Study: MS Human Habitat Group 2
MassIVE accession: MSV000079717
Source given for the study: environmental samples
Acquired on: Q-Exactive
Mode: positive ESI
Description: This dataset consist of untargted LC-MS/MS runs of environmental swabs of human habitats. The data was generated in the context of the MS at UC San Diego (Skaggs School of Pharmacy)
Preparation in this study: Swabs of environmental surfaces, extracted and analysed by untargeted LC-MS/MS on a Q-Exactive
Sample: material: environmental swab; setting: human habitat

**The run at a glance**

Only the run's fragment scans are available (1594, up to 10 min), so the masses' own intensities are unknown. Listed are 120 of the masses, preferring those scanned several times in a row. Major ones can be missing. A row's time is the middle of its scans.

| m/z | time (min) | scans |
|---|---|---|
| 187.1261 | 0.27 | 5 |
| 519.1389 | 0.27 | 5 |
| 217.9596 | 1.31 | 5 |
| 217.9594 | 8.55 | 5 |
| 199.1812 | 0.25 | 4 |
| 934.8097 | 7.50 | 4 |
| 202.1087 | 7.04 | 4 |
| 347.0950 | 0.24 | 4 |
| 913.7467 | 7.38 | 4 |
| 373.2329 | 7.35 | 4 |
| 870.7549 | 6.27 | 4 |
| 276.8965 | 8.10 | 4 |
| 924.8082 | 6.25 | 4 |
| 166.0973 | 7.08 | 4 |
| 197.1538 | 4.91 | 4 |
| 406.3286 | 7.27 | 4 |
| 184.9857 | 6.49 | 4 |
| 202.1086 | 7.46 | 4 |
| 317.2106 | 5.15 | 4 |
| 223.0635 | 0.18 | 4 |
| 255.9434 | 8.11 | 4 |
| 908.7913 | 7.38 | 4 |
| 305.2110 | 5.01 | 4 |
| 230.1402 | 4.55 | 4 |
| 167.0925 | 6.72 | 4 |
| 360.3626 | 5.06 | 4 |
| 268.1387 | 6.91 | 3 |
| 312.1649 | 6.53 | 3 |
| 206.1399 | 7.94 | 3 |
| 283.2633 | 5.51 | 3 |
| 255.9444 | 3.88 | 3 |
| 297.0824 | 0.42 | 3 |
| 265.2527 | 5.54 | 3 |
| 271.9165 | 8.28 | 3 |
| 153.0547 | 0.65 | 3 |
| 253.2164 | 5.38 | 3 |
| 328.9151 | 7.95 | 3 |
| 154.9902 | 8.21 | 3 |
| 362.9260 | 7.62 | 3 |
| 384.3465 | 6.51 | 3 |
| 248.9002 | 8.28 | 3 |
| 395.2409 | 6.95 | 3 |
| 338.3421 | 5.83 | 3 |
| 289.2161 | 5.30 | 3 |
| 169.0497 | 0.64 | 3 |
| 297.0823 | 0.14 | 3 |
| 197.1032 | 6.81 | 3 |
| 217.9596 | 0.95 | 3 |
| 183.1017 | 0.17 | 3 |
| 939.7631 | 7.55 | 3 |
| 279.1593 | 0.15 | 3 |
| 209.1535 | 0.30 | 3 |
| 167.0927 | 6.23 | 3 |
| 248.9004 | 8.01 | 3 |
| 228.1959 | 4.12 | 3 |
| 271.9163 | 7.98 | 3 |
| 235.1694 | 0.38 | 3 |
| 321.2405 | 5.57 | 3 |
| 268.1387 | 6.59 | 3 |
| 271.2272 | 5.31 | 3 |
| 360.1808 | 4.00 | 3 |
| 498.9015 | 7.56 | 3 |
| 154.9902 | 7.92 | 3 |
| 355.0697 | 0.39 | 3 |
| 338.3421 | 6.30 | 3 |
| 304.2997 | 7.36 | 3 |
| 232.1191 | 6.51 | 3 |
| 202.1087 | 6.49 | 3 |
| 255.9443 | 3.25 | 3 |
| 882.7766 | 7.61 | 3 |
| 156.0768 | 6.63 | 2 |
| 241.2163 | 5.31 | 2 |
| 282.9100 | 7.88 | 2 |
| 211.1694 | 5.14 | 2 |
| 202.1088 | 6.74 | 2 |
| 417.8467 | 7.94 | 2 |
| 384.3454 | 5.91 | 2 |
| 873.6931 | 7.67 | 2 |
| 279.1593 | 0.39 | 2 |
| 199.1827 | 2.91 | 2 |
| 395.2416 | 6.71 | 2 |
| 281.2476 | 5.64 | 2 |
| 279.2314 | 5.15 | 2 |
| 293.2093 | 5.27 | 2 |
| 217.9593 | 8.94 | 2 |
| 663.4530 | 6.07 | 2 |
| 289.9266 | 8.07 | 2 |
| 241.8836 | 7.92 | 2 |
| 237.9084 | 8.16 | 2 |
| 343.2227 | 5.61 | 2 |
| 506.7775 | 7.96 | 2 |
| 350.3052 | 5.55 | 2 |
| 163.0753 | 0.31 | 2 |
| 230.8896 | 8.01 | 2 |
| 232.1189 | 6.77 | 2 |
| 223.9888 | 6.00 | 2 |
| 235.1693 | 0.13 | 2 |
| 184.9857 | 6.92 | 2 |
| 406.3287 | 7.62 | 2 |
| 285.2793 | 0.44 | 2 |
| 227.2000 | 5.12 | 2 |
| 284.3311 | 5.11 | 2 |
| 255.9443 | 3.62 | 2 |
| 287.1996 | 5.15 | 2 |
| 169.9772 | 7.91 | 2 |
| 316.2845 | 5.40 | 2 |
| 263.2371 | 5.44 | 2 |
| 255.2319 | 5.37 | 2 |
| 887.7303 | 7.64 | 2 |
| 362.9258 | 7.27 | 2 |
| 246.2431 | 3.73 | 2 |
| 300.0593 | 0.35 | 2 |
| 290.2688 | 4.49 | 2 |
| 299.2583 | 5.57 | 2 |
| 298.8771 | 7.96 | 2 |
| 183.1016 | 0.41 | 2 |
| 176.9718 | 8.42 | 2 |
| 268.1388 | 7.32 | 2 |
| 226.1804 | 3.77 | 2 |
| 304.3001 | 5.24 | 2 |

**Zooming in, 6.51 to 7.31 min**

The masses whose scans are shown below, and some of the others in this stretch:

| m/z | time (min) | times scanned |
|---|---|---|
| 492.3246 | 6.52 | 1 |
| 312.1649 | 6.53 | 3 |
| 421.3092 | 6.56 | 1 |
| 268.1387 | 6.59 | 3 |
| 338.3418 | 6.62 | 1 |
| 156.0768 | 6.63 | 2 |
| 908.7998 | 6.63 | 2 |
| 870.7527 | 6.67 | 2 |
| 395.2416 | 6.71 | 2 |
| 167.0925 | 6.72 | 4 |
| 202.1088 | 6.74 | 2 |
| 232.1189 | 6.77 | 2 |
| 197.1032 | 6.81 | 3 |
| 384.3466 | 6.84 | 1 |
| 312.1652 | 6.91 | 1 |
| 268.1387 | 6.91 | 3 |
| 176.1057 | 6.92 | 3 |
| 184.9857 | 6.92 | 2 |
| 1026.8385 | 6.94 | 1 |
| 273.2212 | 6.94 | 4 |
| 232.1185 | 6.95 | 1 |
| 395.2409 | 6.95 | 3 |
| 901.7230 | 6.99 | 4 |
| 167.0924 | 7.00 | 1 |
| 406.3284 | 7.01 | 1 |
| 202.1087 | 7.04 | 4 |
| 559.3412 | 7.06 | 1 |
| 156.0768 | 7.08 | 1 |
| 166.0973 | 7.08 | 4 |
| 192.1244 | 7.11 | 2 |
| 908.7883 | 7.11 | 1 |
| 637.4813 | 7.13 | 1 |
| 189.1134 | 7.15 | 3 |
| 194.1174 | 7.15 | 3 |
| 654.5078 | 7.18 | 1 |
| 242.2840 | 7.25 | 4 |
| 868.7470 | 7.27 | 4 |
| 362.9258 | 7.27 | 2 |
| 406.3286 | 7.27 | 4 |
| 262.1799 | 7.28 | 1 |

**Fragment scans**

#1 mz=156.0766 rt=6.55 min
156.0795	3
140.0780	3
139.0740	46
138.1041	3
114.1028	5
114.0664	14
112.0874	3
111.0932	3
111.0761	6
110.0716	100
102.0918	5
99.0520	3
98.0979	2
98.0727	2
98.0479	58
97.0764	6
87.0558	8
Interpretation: Ion C6H10N3O2+, likely [M+H]+ of C6H9N3O2; structure open. Estimated probability 0.80.
Peak assignments: 87.0558 = C3H7N2O+ (loss of C3H3NO) | 97.0764 = C5H9N2+ (loss of CHNO2) | 110.0716 = C5H8N3+ (loss of CH2O2) | 114.0664 = C4H8N3O+ (loss of C2H2O) | 139.0740 = C6H9N3O+•

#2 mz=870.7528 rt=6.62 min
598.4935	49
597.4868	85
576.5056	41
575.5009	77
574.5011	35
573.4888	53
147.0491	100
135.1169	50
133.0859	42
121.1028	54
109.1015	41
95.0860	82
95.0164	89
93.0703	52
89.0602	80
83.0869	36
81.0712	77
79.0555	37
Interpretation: Small ions: 135.1169 C10H15+, 109.1015 C8H13+, 95.0860 C7H11+, 93.0703 C7H9+, 89.0602 C4H9O2+. Often a marker: 89.0602 (polyethylene glycol unit); isomers are possible.

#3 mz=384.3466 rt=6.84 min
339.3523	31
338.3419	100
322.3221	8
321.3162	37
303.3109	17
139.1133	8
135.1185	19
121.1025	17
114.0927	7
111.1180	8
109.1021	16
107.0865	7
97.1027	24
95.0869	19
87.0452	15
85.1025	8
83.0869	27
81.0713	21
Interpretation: Ion C23H46NO3+, likely [M+H]+ of C23H45NO3; structure open. Estimated probability 0.96.
Peak assignments: 85.1025 = C6H13+ | 87.0452 = C4H7O2+ | 95.0869 = C7H11+ | 107.0865 = C8H11+ | 109.1021 = C8H13+ | 111.1180 = C8H15+ | 114.0927 = C6H12NO+ | 121.1025 = C9H13+ | 139.1133 = C9H15O+ | 321.3162 = C22H41O+ (loss of CH5NO2) | 338.3419 = C22H44NO+ (loss of CH2O2)
Ranked candidates for C23H45NO3 [M+H]+: 23-amino-23-oxotricosanoic acid, NC(=O)CCCCCCCCCCCCCCCCCCCCCC(=O)O, p=0.09 | 2-amino-8-oxotricosanoic acid, CCCCCCCCCCCCCCCC(=O)CCCCCC(N)C(=O)O, p=0.05 | none of these, p=0.86

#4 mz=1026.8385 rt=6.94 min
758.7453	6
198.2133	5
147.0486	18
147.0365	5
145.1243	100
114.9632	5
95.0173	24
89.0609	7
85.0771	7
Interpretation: Small ions: 89.0609 C4H9O2+, 85.0771 C4H9N2+.

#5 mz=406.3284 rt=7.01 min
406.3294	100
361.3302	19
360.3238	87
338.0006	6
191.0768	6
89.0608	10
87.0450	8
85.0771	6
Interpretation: Ion C23H45NNaO3+, likely [M+Na]+ of C23H45NO3; structure open. Another ion of the same compound would help confirm this. Estimated probability 0.73.
Peak assignments: 87.0450 = C4H7O2+ | 360.3238 = C22H43NNaO+ (loss of CH2O2) | 406.3294 = C23H45NNaO3+ (precursor)

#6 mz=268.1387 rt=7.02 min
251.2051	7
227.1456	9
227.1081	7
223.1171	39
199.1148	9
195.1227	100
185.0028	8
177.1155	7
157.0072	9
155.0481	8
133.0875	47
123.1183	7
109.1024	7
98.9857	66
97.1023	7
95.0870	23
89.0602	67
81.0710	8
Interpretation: Tentative composition C10H22NO7+. This spectrum alone may not be enough to confirm it. Estimated probability 0.65.
Peak assignments: 81.0710 = C6H9+ | 89.0602 = C4H9O2+ | 97.1023 = C7H13+ | 109.1024 = C8H13+ | 123.1183 = C9H15+ | 133.0875 = C6H13O3+ | 195.1227 = C8H19O5+ (loss of C2H3NO2)

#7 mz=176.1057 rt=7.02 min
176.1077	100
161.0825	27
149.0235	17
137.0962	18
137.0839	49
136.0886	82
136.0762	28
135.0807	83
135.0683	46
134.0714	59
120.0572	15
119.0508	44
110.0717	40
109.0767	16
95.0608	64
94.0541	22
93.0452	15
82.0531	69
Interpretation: Small ions: 134.0714 C7H8N3+, 110.0717 C5H8N3+, 109.0767 C6H9N2+. Often a marker: 110.0717 (histidine immonium); isomers are possible.

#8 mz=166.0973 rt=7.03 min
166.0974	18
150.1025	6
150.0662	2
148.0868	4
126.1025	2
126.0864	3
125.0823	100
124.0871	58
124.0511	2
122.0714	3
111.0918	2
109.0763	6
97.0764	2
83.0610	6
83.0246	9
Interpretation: Tentative composition C8H12N3O+. A better scan would help confirm this.

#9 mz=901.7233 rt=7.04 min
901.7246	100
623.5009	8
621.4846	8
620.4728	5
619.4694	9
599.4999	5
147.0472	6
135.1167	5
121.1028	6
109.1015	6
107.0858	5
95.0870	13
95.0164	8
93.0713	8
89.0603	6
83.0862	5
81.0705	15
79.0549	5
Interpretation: Tentative composition C57H98NaO6+.

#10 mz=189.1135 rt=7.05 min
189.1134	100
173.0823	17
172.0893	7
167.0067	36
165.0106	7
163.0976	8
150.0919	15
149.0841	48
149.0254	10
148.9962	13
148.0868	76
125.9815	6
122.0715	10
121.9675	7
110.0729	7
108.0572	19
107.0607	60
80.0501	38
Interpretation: Tentative composition C10H13N4+. Estimated probability 0.88.
Peak assignments: 80.0501 = C5H6N+ | 107.0607 = C6H7N2+ (loss of C4H6N2) | 122.0715 = C6H8N3+ (loss of C4H5N) | 148.0868 = C8H10N3+ (loss of C2H3N) | 163.0976 = C8H11N4+ (loss of C2H2) | 173.0823 = C9H9N4+ (loss of CH4) | 189.1134 = C10H13N4+ (precursor)

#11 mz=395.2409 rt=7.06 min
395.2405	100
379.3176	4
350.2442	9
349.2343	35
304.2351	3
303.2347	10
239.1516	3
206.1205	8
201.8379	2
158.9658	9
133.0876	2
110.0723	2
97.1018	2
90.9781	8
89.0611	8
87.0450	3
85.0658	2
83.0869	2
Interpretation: Tentative composition C20H36NaO6+.

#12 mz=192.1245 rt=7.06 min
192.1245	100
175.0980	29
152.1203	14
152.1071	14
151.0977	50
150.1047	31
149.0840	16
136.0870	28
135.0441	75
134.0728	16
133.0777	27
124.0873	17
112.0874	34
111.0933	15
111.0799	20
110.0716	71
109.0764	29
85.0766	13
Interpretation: Composition C9H14N5+; not identified further. Estimated probability 0.96.
Peak assignments: 85.0766 = C4H9N2+ | 109.0764 = C6H9N2+ (loss of C3H5N3) | 110.0716 = C5H8N3+ (loss of C4H6N2) | 112.0874 = C5H10N3+ (loss of C4H4N2) | 124.0873 = C6H10N3+ (loss of C3H4N2) | 134.0728 = C7H8N3+ (loss of C2H6N2) | 136.0870 = C7H10N3+ (loss of C2H4N2) | 151.0977 = C7H11N4+ (loss of C2H3N) | 152.1071 = C7H12N4+• | 175.0980 = C9H11N4+ (loss of NH3) | 192.1245 = C9H14N5+ (precursor)

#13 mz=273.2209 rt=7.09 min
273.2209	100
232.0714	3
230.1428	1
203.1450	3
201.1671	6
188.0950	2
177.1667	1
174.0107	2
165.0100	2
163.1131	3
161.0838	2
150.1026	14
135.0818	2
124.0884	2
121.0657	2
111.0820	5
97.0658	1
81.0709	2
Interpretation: Tentative composition C19H29O+. A better scan would help confirm this.

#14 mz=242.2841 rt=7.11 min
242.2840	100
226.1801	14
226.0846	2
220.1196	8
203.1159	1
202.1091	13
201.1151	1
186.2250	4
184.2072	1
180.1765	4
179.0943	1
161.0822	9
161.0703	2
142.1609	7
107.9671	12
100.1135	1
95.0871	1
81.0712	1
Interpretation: Tentative composition C16H36N+.

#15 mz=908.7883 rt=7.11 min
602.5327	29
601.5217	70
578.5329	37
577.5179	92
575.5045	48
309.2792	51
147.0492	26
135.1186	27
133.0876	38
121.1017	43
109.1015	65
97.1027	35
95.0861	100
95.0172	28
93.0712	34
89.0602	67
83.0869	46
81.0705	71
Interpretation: Small ions: 121.1017 C9H13+, 109.1015 C8H13+, 95.0861 C7H11+, 89.0602 C4H9O2+, 81.0705 C6H9+. Often a marker: 89.0602 (polyethylene glycol unit); isomers are possible.

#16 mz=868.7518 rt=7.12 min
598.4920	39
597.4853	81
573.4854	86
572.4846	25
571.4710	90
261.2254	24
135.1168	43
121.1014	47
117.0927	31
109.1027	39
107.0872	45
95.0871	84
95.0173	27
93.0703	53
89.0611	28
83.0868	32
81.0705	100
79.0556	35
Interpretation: Small ions: 135.1168 C10H15+, 121.1014 C9H13+, 93.0703 C7H9+, 81.0705 C6H9+.

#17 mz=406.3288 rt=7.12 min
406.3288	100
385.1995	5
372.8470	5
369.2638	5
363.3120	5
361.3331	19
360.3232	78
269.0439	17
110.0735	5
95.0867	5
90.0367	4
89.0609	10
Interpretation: Tentative composition C23H45NNaO3+. Another ion of the same compound would help confirm this.

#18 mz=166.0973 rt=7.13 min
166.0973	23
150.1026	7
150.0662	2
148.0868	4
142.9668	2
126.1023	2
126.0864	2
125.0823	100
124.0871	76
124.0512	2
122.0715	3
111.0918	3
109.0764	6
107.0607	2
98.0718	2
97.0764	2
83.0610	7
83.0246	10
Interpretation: Tentative composition C8H12N3O+. A better scan would help confirm this.

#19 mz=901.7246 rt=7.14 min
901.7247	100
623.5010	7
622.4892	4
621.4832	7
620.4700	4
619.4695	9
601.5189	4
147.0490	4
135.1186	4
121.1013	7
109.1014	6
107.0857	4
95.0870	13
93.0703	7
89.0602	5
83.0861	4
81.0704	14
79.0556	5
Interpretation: Tentative composition C57H98NaO6+.
Peak assignments: 81.0704 = C6H9+ | 83.0861 = C6H11+ | 93.0703 = C7H9+ | 107.0857 = C8H11+ | 109.1014 = C8H13+ | 121.1013 = C9H13+ | 619.4695 = C39H64NaO4+ | 623.5010 = C39H68NaO4+ | 901.7247 = C57H98NaO6+ (precursor)

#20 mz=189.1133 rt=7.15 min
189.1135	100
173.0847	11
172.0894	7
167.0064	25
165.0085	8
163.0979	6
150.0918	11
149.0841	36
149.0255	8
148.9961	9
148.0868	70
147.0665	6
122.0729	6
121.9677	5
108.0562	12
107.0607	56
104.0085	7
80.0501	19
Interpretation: Tentative composition C10H13N4+. Estimated probability 0.88.
Peak assignments: 80.0501 = C5H6N+ | 107.0607 = C6H7N2+ (loss of C4H6N2) | 108.0562 = C5H6N3+ (loss of C5H7N) | 147.0665 = C7H7N4+ (loss of C3H6) | 148.0868 = C8H10N3+ (loss of C2H3N) | 163.0979 = C8H11N4+ (loss of C2H2) | 189.1135 = C10H13N4+ (precursor)

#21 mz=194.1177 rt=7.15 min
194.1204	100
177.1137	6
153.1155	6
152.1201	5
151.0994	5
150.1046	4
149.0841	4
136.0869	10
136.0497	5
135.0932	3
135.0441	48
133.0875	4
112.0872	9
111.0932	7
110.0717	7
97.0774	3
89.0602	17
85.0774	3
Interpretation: Losses from the precursor: C3H9N to 135.0441. Small ions: 136.0869 C7H10N3+, 89.0602 C4H9O2+. Often a marker: 89.0602 (polyethylene glycol unit); isomers are possible. Candidate ion formulas, none certain: C11H16NO2+ 0.21.

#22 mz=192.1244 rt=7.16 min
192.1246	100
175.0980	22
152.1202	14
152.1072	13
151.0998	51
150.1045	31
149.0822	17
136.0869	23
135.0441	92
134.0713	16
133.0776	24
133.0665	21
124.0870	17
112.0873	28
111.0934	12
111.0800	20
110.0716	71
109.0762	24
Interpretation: Composition C9H14N5+; not identified further. Another ion of the same compound would help confirm this. Estimated probability 0.97.
Peak assignments: 109.0762 = C6H9N2+ (loss of C3H5N3) | 110.0716 = C5H8N3+ (loss of C4H6N2) | 112.0873 = C5H10N3+ (loss of C4H4N2) | 124.0870 = C6H10N3+ (loss of C3H4N2) | 133.0776 = C8H9N2+ (loss of CH5N3) | 134.0713 = C7H8N3+ (loss of C2H6N2) | 136.0869 = C7H10N3+ (loss of C2H4N2) | 149.0822 = C7H9N4+ (loss of C2H5N) | 152.1072 = C7H12N4+• | 175.0980 = C9H11N4+ (loss of NH3) | 192.1246 = C9H14N5+ (precursor)

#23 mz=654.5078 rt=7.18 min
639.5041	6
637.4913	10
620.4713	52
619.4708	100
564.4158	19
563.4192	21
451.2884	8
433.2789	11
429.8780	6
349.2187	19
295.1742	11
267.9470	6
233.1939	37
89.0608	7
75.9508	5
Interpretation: Composition C39H69NNaO5+; not identified further. Another ion of the same compound would help confirm this. Estimated probability 0.96.
Peak assignments: 349.2187 = C24H29O2+

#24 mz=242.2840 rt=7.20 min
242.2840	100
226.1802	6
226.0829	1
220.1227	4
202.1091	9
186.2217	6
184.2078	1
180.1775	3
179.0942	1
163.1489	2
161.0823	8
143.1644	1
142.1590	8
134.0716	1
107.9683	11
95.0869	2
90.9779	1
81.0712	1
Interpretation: Tentative composition C16H36N+.

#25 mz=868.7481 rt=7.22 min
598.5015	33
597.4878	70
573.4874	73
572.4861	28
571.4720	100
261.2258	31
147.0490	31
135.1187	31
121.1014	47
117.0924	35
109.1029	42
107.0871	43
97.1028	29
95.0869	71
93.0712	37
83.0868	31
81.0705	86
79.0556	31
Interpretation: Small ions: 121.1014 C9H13+, 81.0705 C6H9+.

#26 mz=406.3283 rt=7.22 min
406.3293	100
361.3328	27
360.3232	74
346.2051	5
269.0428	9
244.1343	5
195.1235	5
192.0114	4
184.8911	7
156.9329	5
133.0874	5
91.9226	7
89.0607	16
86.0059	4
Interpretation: Losses from the precursor: CH2O2 to 360.3232. Candidate ion formulas, none certain: C20H44N3O5+ 0.67. The first would be C20H43N3O5 as [M+H]+. Assuming C20H44N3O5+: assigned product ions: 360.3232 C19H42N3O3+, 195.1235 C8H19O5+.

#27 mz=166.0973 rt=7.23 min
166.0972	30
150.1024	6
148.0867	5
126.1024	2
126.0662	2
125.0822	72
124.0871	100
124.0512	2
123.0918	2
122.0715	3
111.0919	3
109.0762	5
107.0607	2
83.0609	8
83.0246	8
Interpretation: Ion C8H12N3O+, likely [M+H]+ of C8H11N3O; structure open. Estimated probability 0.88.
Peak assignments: 83.0246 = C3H3N2O+ (loss of C5H9N) | 83.0609 = C4H7N2+ (loss of C4H5NO) | 109.0762 = C6H9N2+ (loss of C2H3NO) | 124.0871 = C6H10N3+ (loss of C2H2O) | 148.0867 = C8H10N3+ (loss of H2O) | 166.0972 = C8H12N3O+ (precursor)
Ranked candidates for C8H11N3O [M+H]+: N-(2,5-dimethylpyrimidin-4-yl)acetamide, CC(=O)Nc1nc(C)ncc1C (in silico), p=0.09 | CC(=O)Nc1cnc(C)nc1C (in silico), p=0.04 | CC(=O)Nc1nc(C)cnc1C (in silico), p=0.04 | none of these, p=0.83

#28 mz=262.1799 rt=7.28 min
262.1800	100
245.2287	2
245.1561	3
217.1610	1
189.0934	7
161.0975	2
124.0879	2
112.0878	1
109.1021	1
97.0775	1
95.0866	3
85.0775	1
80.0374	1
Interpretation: Tentative composition C16H24NO2+.

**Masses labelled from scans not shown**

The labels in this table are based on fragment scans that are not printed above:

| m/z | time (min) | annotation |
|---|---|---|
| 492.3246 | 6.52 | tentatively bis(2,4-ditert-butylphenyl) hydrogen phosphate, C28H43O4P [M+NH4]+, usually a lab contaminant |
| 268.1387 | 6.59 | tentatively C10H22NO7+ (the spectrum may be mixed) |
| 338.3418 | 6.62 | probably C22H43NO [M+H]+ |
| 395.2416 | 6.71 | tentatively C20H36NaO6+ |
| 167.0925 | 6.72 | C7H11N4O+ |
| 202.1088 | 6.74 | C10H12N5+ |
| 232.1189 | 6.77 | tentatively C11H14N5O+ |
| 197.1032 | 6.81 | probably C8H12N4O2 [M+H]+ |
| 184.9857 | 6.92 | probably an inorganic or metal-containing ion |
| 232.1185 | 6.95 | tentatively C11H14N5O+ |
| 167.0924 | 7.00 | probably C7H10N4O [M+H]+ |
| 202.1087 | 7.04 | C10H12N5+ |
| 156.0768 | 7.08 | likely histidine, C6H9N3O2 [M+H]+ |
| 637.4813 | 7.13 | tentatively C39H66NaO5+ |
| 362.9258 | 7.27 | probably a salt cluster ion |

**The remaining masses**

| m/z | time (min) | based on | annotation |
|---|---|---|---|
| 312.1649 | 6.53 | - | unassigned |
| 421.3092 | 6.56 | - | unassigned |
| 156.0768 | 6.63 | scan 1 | probably C6H9N3O2 [M+H]+ |
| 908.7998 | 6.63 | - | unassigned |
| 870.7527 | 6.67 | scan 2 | unassigned |
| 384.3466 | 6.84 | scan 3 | probably C23H45NO3 [M+H]+ |
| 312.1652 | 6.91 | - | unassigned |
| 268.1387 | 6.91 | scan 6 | tentatively C10H22NO7+ |
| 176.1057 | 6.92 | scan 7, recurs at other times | unassigned (perhaps background, or a peak's tail) |
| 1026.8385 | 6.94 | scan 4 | unassigned |
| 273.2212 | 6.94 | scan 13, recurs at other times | tentatively C19H29O+ (perhaps background, or a peak's tail) |
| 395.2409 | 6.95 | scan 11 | tentatively C20H36NaO6+ |
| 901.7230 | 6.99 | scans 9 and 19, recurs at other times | tentatively C57H98NaO6+ (perhaps background, or a peak's tail) |
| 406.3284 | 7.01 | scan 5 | probably C23H45NO3 [M+Na]+ |
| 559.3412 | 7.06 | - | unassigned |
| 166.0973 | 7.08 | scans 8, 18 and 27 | probably C8H11N3O [M+H]+ |
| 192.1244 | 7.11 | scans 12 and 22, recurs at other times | C9H14N5+ (perhaps background, or a peak's tail) |
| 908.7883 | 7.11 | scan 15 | unassigned |
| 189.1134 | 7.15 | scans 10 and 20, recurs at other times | tentatively C10H13N4+ (perhaps background, or a peak's tail) |
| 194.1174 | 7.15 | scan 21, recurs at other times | unassigned (perhaps background, or a peak's tail) |
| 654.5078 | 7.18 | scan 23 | probably C39H69NNaO5+ |
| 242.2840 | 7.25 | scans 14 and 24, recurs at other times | tentatively C16H36N+ (perhaps background, or a peak's tail) |
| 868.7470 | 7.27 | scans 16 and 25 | unassigned |
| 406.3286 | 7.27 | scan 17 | tentatively C23H45NNaO3+ |
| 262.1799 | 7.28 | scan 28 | tentatively C16H24NO2+ |